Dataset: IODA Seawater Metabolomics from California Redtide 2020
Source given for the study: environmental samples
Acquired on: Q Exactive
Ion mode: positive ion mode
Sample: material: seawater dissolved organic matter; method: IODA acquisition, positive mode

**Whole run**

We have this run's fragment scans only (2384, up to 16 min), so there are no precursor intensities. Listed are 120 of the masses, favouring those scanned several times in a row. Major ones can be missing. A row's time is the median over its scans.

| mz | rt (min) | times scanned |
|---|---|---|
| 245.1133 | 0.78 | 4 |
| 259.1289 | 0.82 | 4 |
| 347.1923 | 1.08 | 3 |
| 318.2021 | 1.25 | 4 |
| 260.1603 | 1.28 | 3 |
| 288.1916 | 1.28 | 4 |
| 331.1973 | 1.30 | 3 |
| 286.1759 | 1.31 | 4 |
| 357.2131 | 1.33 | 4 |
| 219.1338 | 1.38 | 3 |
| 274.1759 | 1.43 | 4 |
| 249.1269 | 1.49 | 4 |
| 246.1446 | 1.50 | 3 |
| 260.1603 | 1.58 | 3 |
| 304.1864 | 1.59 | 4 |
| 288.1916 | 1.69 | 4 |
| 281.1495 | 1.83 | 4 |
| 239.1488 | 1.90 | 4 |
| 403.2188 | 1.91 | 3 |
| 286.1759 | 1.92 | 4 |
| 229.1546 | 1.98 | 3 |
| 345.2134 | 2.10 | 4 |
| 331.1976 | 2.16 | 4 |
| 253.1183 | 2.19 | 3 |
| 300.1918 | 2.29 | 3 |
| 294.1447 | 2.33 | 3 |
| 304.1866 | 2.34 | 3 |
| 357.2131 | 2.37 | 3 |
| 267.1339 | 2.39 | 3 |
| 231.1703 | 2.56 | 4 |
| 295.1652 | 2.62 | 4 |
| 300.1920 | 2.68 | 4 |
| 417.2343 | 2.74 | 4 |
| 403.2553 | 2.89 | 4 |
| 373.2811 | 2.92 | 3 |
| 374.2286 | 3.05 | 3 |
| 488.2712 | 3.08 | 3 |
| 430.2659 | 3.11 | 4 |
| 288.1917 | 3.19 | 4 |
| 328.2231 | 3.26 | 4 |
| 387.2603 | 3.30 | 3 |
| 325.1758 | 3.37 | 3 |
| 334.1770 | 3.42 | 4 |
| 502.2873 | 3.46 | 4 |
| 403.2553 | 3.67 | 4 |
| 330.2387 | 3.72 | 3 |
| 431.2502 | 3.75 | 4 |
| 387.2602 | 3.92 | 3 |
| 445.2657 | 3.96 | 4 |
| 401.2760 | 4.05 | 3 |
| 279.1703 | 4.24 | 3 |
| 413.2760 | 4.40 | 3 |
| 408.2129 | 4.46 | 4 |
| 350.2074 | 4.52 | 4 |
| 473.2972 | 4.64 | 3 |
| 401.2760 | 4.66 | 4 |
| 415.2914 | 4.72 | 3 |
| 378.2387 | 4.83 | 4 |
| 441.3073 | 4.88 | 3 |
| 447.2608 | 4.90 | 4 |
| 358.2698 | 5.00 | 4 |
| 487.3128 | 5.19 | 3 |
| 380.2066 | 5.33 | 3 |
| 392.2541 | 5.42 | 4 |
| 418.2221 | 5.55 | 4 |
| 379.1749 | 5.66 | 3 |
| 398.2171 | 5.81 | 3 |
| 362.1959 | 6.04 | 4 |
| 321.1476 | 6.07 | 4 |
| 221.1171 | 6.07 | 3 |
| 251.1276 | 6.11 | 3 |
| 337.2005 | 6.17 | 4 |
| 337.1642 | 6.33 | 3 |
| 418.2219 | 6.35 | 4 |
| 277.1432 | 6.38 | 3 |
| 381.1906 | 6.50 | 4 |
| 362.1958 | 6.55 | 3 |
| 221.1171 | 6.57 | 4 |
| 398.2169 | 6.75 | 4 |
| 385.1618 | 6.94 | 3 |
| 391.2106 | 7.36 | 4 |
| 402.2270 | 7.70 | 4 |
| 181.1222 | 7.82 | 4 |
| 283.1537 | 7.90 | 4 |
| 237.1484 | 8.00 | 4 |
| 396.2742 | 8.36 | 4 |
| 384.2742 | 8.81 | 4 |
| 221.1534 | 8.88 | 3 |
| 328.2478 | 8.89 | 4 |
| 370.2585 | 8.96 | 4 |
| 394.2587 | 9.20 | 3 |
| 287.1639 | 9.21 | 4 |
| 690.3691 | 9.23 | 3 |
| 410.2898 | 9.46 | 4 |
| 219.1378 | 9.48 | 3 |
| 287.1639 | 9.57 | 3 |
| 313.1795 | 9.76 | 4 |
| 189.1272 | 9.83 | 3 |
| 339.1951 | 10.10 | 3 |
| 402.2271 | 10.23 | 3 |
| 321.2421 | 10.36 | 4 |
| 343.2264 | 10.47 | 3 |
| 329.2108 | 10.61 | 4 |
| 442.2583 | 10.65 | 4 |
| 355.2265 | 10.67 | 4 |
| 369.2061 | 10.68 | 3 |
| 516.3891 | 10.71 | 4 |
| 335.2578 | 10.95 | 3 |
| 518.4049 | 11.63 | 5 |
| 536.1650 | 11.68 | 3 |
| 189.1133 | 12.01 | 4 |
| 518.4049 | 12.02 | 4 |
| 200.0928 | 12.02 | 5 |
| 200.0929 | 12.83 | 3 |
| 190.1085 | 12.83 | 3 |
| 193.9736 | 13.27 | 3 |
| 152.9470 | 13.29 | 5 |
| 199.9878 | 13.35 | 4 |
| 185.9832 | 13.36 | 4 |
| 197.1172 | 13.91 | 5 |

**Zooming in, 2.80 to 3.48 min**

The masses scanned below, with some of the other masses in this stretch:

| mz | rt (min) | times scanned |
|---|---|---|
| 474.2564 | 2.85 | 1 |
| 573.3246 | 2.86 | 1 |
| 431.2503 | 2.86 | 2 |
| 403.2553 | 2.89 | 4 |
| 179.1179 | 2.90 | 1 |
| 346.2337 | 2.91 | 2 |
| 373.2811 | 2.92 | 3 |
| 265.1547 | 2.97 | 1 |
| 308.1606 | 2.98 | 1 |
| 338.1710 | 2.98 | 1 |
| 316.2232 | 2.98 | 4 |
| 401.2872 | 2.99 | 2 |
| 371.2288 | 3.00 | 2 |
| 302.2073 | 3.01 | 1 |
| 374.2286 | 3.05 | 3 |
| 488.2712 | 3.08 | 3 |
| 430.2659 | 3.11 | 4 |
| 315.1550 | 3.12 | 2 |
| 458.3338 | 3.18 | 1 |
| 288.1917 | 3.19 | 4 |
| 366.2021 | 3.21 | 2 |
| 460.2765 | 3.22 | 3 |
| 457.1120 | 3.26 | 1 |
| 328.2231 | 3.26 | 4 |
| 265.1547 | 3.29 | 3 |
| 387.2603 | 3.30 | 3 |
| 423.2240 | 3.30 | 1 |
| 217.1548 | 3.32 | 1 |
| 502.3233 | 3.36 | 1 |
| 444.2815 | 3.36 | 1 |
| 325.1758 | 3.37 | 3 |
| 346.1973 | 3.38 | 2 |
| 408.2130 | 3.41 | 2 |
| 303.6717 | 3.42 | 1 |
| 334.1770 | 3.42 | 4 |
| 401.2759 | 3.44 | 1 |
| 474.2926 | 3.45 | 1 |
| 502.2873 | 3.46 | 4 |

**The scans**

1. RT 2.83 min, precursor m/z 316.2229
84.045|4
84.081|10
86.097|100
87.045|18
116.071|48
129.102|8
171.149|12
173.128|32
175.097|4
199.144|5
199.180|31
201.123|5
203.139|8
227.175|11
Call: Ion C15H30N3O4+, likely [M+H]+ of C15H29N3O4; structure open. (p = 0.96).
Fragment ions:
  227.175 = C12H23N2O2+
  203.139 = C9H19N2O3+
  201.123 = C9H17N2O3+
  199.180 = C11H23N2O+
  199.144 = C10H19N2O2+
  175.097 = C8H15O4+
  173.128 = C8H17N2O2+
  171.149 = C9H19N2O+
  129.102 = C6H13N2O+
  116.071 = C5H10NO2+
  87.045 = C4H7O2+
  86.097 = C5H12N+
  84.081 = C5H10N+
  84.045 = C4H6NO+

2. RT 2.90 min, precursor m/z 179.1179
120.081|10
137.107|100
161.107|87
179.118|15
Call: Composition C10H15N2O+; not identified further. (p = 1.00). Class: Benzene and substituted derivatives.
Fragment ions:
  179.118 = C10H15N2O+ precursor
  161.107 = C10H13N2+
  137.107 = C8H13N2+
  120.081 = C8H10N+

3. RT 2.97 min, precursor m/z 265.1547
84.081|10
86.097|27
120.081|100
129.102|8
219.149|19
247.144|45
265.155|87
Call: Composition C14H21N2O3+; not identified further. (p = 1.00).
Fragment ions:
  265.155 = C14H21N2O3+ precursor
  247.144 = C14H19N2O2+
  219.149 = C13H19N2O+
  129.102 = C6H13N2O+
  120.081 = C8H10N+
  86.097 = C5H12N+
  84.081 = C5H10N+

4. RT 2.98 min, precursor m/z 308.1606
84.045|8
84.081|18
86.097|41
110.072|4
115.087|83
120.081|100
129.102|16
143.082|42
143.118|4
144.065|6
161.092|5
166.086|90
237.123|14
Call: Ion C15H22N3O4+, likely [M+H]+ of C15H21N3O4; structure open. (p = 0.97).
Fragment ions:
  237.123 = C12H17N2O3+
  166.086 = C9H12NO2+
  161.092 = C6H13N2O3+
  144.065 = C6H10NO3+
  143.118 = C7H15N2O+
  143.082 = C6H11N2O2+
  129.102 = C6H13N2O+
  120.081 = C8H10N+
  115.087 = C5H11N2O+
  110.072 = C5H8N3+
  86.097 = C5H12N+
  84.081 = C5H10N+
  84.045 = C4H6NO+

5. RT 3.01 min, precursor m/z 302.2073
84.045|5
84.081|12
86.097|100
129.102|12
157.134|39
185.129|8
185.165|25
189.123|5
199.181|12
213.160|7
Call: Ion C14H28N3O4+, likely [M+H]+ of C14H27N3O4; structure open. (p = 0.96).
Fragment ions:
  213.160 = C11H21N2O2+
  199.181 = C11H23N2O+
  189.123 = C8H17N2O3+
  185.165 = C10H21N2O+
  185.129 = C9H17N2O2+
  157.134 = C8H17N2O+
  129.102 = C6H13N2O+
  86.097 = C5H12N+
  84.081 = C5H10N+
  84.045 = C4H6NO+

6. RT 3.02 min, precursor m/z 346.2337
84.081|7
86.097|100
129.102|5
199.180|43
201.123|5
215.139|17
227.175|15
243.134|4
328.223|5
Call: Ion C16H32N3O5+, likely [M+H]+ of C16H31N3O5; structure open. (p = 0.99).
Fragment ions:
  328.223 = C16H30N3O4+
  243.134 = C11H19N2O4+
  227.175 = C12H23N2O2+
  215.139 = C10H19N2O3+
  201.123 = C9H17N2O3+
  199.180 = C11H23N2O+
  129.102 = C6H13N2O+
  86.097 = C5H12N+
  84.081 = C5H10N+

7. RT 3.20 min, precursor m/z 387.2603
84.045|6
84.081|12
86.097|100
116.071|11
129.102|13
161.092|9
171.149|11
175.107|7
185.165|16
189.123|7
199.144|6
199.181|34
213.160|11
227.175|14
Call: Ion C18H35N4O5+, likely [M+H]+ of C18H34N4O5; structure open. (p = 0.99). Class: Polypeptides.
Fragment ions:
  227.175 = C12H23N2O2+
  213.160 = C11H21N2O2+
  199.181 = C11H23N2O+
  199.144 = C10H19N2O2+
  189.123 = C8H17N2O3+
  185.165 = C10H21N2O+
  175.107 = C7H15N2O3+
  171.149 = C9H19N2O+
  161.092 = C6H13N2O3+
  129.102 = C6H13N2O+
  116.071 = C5H10NO2+
  86.097 = C5H12N+
  84.081 = C5H10N+
  84.045 = C4H6NO+

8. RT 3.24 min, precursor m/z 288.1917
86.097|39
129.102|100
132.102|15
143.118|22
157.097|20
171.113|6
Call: Ion C13H26N3O4+, likely [M+H]+ of C13H25N3O4; structure open. (p = 0.98).
Fragment ions:
  171.113 = C8H15N2O2+
  157.097 = C7H13N2O2+
  143.118 = C7H15N2O+
  132.102 = C6H14NO2+
  129.102 = C6H13N2O+
  86.097 = C5H12N+
Structure candidates for C13H25N3O4 [M+H]+, most likely first:
  Gly-Val-Leu, CC(C)CC(NC(=O)C(NC(=O)CN)C(C)C)C(=O)O (0.10)
  Gly-Leu-Val, CC(C)CC(NC(=O)CN)C(=O)NC(C(=O)O)C(C)C (0.08)
  Leu-Gly-Val, CC(C)CC(N)C(=O)NCC(=O)NC(C(=O)O)C(C)C (0.07)
  Gly-Ile-Val, CCC(C)C(NC(=O)CN)C(=O)NC(C(=O)O)C(C)C (0.06)
  Gly-Val-Ile, CCC(C)C(NC(=O)C(NC(=O)CN)C(C)C)C(=O)O (0.05)
  none of these (0.64)

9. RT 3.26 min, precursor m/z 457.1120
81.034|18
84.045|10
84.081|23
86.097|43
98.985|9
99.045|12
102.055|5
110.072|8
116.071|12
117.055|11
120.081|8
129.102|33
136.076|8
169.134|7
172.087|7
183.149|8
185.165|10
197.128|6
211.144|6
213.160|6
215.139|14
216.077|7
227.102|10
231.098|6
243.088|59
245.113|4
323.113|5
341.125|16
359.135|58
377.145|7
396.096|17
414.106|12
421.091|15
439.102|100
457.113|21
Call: Level 3: C17H21N4O9P | [M+H]+ | flavin mononucleotide or isomer | Cc1cc2nc3c(=O)[nH]c(=O)nc-3n(CC(O)C(O)C(O)COP(=O)(O)O)c2cc1C.
Fragment ions:
  457.113 = C17H22N4O9P+ precursor
  439.102 = C17H20N4O8P+
  421.091 = C17H18N4O7P+
  414.106 = C16H21N3O8P+
  396.096 = C16H19N3O7P+
  377.145 = C17H21N4O6+
  359.135 = C17H19N4O5+
  216.077 = C11H10N3O2+
  172.087 = C10H10N3+
  117.055 = C5H9O3+
  116.071 = C5H10NO2+
  99.045 = C5H7O2+
  84.081 = C5H10N+
  81.034 = C5H5O+

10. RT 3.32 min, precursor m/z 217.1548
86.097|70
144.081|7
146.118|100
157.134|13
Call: Ion C10H21N2O3+, likely [M+H]+ of C10H20N2O3; structure open. (p = 0.99).
Fragment ions:
  157.134 = C8H17N2O+
  146.118 = C7H16NO2+
  86.097 = C5H12N+

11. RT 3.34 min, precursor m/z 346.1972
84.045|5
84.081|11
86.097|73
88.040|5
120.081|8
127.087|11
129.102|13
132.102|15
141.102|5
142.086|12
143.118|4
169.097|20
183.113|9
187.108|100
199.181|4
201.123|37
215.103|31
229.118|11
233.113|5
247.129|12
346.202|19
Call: Ion C15H28N3O6+, likely [M+H]+ of C15H27N3O6; structure open. (p = 0.99). Class: Polypeptides.
Fragment ions:
  247.129 = C10H19N2O5+
  233.113 = C9H17N2O5+
  229.118 = C10H17N2O4+
  215.103 = C9H15N2O4+
  201.123 = C9H17N2O3+
  199.181 = C11H23N2O+
  187.108 = C8H15N2O3+
  183.113 = C9H15N2O2+
  169.097 = C8H13N2O2+
  143.118 = C7H15N2O+
  142.086 = C7H12NO2+
  141.102 = C7H13N2O+
  132.102 = C6H14NO2+
  129.102 = C6H13N2O+
  127.087 = C6H11N2O+
  120.081 = C8H10N+
  88.040 = C3H6NO2+
  86.097 = C5H12N+
  84.081 = C5H10N+
  84.045 = C4H6NO+
Structure candidates for C15H27N3O6 [M+H]+, most likely first:
  Val-Asp-Ile, CCC(C)C(NC(=O)C(CC(=O)O)NC(=O)C(N)C(C)C)C(=O)O (0.06)
  Asp-Val-Ile, CCC(C)C(NC(=O)C(NC(=O)C(N)CC(=O)O)C(C)C)C(=O)O (0.04)
  Leu-Asp-Val, CC(C)CC(N)C(=O)NC(CC(=O)O)C(=O)NC(C(=O)O)C(C)C (0.04)
  Val-Asp-Leu, CC(C)CC(NC(=O)C(CC(=O)O)NC(=O)C(N)C(C)C)C(=O)O (0.03)
  Asp-Val-Leu, CC(C)CC(NC(=O)C(NC(=O)C(N)CC(=O)O)C(C)C)C(=O)O (0.03)
  none of these (0.80)

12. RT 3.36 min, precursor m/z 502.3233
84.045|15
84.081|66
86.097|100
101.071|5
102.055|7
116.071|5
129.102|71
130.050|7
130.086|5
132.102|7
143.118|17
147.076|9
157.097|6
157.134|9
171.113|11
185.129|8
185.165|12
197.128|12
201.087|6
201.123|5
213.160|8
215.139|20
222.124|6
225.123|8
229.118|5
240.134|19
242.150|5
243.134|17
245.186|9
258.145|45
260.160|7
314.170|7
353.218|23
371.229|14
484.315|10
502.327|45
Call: Ion C23H44N5O7+, likely [M+H]+ of C23H43N5O7; structure open. (p = 0.96).
Fragment ions:
  502.327 = C23H44N5O7+ precursor
  484.315 = C23H42N5O6+
  371.229 = C17H31N4O5+
  353.218 = C17H29N4O4+
  260.160 = C11H22N3O4+
  258.145 = C11H20N3O4+
  245.186 = C12H25N2O3+
  243.134 = C11H19N2O4+
  242.150 = C11H20N3O3+
  240.134 = C11H18N3O3+
  229.118 = C10H17N2O4+
  225.123 = C11H17N2O3+
  222.124 = C11H16N3O2+
  215.139 = C10H19N2O3+
  213.160 = C11H21N2O2+
  201.123 = C9H17N2O3+
  201.087 = C8H13N2O4+
  197.128 = C10H17N2O2+
  185.165 = C10H21N2O+
  185.129 = C9H17N2O2+
  171.113 = C8H15N2O2+
  157.134 = C8H17N2O+
  157.097 = C7H13N2O2+
  143.118 = C7H15N2O+
  132.102 = C6H14NO2+
  130.086 = C6H12NO2+
  130.050 = C5H8NO3+
  129.102 = C6H13N2O+
  116.071 = C5H10NO2+
  102.055 = C4H8NO2+
  101.071 = C4H9N2O+
  86.097 = C5H12N+
  84.081 = C5H10N+
  84.045 = C4H6NO+

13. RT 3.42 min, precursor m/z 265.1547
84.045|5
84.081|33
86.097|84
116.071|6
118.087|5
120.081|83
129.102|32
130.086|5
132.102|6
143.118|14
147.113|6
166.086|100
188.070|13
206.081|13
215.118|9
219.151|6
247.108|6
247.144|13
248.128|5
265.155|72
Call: Ion C14H21N2O3+, likely [M+H]+ of C14H20N2O3; structure open. (p = 0.90).
Fragment ions:
  265.155 = C14H21N2O3+ precursor
  248.128 = C14H18NO3+
  247.144 = C14H19N2O2+
  215.118 = C13H15N2O+
  206.081 = C11H12NO3+
  188.070 = C11H10NO2+
  166.086 = C9H12NO2+
  147.113 = C6H15N2O2+
  143.118 = C7H15N2O+
  132.102 = C6H14NO2+
  130.086 = C6H12NO2+
  129.102 = C6H13N2O+
  120.081 = C8H10N+
  118.087 = C5H12NO2+
  116.071 = C5H10NO2+
  86.097 = C5H12N+
  84.081 = C5H10N+
  84.045 = C4H6NO+

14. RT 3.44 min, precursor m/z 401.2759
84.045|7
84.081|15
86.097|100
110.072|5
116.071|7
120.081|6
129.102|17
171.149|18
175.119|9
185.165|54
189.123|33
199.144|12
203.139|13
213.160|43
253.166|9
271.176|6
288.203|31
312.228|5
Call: Ion C19H37N4O5+, likely [M+H]+ of C19H36N4O5; structure open. (p = 0.97).
Fragment ions:
  312.228 = C16H30N3O3+
  271.176 = C12H23N4O3+
  253.166 = C12H21N4O2+
  213.160 = C11H21N2O2+
  203.139 = C9H19N2O3+
  199.144 = C10H19N2O2+
  189.123 = C8H17N2O3+
  185.165 = C10H21N2O+
  175.119 = C6H15N4O2+
  171.149 = C9H19N2O+
  129.102 = C6H13N2O+
  120.081 = C8H10N+
  116.071 = C5H10NO2+
  110.072 = C5H8N3+
  86.097 = C5H12N+
  84.081 = C5H10N+
  84.045 = C4H6NO+

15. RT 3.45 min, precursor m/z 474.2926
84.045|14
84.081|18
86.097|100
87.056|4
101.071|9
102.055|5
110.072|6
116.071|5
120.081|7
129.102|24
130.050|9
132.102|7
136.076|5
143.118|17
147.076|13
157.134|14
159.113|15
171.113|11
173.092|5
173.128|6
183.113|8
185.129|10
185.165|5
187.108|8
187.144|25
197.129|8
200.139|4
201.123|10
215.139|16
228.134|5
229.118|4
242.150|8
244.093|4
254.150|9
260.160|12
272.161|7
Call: Ion C21H40N5O7+, likely [M+H]+ of C21H39N5O7; structure open. (p = 0.91).
Fragment ions:
  272.161 = C12H22N3O4+
  260.160 = C11H22N3O4+
  254.150 = C12H20N3O3+
  244.093 = C9H14N3O5+
  242.150 = C11H20N3O3+
  229.118 = C10H17N2O4+
  228.134 = C10H18N3O3+
  215.139 = C10H19N2O3+
  201.123 = C9H17N2O3+
  200.139 = C9H18N3O2+
  197.129 = C10H17N2O2+
  187.144 = C9H19N2O2+
  187.108 = C8H15N2O3+
  185.165 = C10H21N2O+
  185.129 = C9H17N2O2+
  183.113 = C9H15N2O2+
  173.128 = C8H17N2O2+
  173.092 = C7H13N2O3+
  171.113 = C8H15N2O2+
  159.113 = C7H15N2O2+
  157.134 = C8H17N2O+
  143.118 = C7H15N2O+
  136.076 = C8H10NO+
  132.102 = C6H14NO2+
  130.050 = C5H8NO3+
  129.102 = C6H13N2O+
  120.081 = C8H10N+
  116.071 = C5H10NO2+
  110.072 = C5H8N3+
  102.055 = C4H8NO2+
  101.071 = C4H9N2O+
  87.056 = C3H7N2O+
  86.097 = C5H12N+
  84.081 = C5H10N+
  84.045 = C4H6NO+

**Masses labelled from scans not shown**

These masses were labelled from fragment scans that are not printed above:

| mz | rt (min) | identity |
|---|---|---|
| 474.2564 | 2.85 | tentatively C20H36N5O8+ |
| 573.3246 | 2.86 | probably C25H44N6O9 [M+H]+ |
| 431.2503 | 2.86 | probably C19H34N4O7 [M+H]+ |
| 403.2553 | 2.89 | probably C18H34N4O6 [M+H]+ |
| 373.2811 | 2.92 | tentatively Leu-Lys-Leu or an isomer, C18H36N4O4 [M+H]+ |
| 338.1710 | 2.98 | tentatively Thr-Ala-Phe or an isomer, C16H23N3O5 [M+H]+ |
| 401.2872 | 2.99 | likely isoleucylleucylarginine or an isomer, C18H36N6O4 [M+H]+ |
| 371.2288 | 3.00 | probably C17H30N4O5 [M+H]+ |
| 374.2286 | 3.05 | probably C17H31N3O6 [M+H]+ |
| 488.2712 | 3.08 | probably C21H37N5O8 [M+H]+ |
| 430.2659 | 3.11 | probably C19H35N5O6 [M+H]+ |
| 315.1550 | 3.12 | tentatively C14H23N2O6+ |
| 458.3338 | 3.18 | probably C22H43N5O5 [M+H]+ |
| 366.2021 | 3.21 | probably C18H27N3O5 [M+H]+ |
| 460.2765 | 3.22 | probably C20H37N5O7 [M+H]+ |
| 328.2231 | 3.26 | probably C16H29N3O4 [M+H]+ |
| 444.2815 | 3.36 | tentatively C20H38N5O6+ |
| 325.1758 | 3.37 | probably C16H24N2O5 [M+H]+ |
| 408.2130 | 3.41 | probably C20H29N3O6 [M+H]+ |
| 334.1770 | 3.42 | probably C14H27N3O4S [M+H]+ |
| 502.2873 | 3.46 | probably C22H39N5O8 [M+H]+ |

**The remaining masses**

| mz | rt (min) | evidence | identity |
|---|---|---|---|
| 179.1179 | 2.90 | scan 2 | C10H15N2O+ |
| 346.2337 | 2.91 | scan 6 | probably C16H31N3O5 [M+H]+ |
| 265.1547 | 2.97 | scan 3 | C14H21N2O3+ |
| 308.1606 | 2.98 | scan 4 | probably C15H21N3O4 [M+H]+ |
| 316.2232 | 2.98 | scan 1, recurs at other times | probably C15H29N3O4 [M+H]+ (perhaps background, or a peak's tail) |
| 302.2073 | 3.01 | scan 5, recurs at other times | probably C14H27N3O4 [M+H]+ (perhaps background, or a peak's tail) |
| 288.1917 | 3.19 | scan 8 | probably C13H25N3O4 [M+H]+ |
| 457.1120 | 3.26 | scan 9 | tentatively flavin mononucleotide or an isomer, C17H21N4O9P [M+H]+ |
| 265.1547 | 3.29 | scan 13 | probably C14H20N2O3 [M+H]+ |
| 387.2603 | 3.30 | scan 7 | probably C18H34N4O5 [M+H]+ |
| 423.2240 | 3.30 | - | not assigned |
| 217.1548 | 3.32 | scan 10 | probably C10H20N2O3 [M+H]+ |
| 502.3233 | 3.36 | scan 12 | probably C23H43N5O7 [M+H]+ |
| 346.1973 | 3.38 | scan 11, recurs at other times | probably C15H27N3O6 [M+H]+ (perhaps background, or a peak's tail) |
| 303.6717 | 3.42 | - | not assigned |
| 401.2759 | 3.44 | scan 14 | probably C19H36N4O5 [M+H]+ |
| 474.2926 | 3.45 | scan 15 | probably C21H39N5O7 [M+H]+ |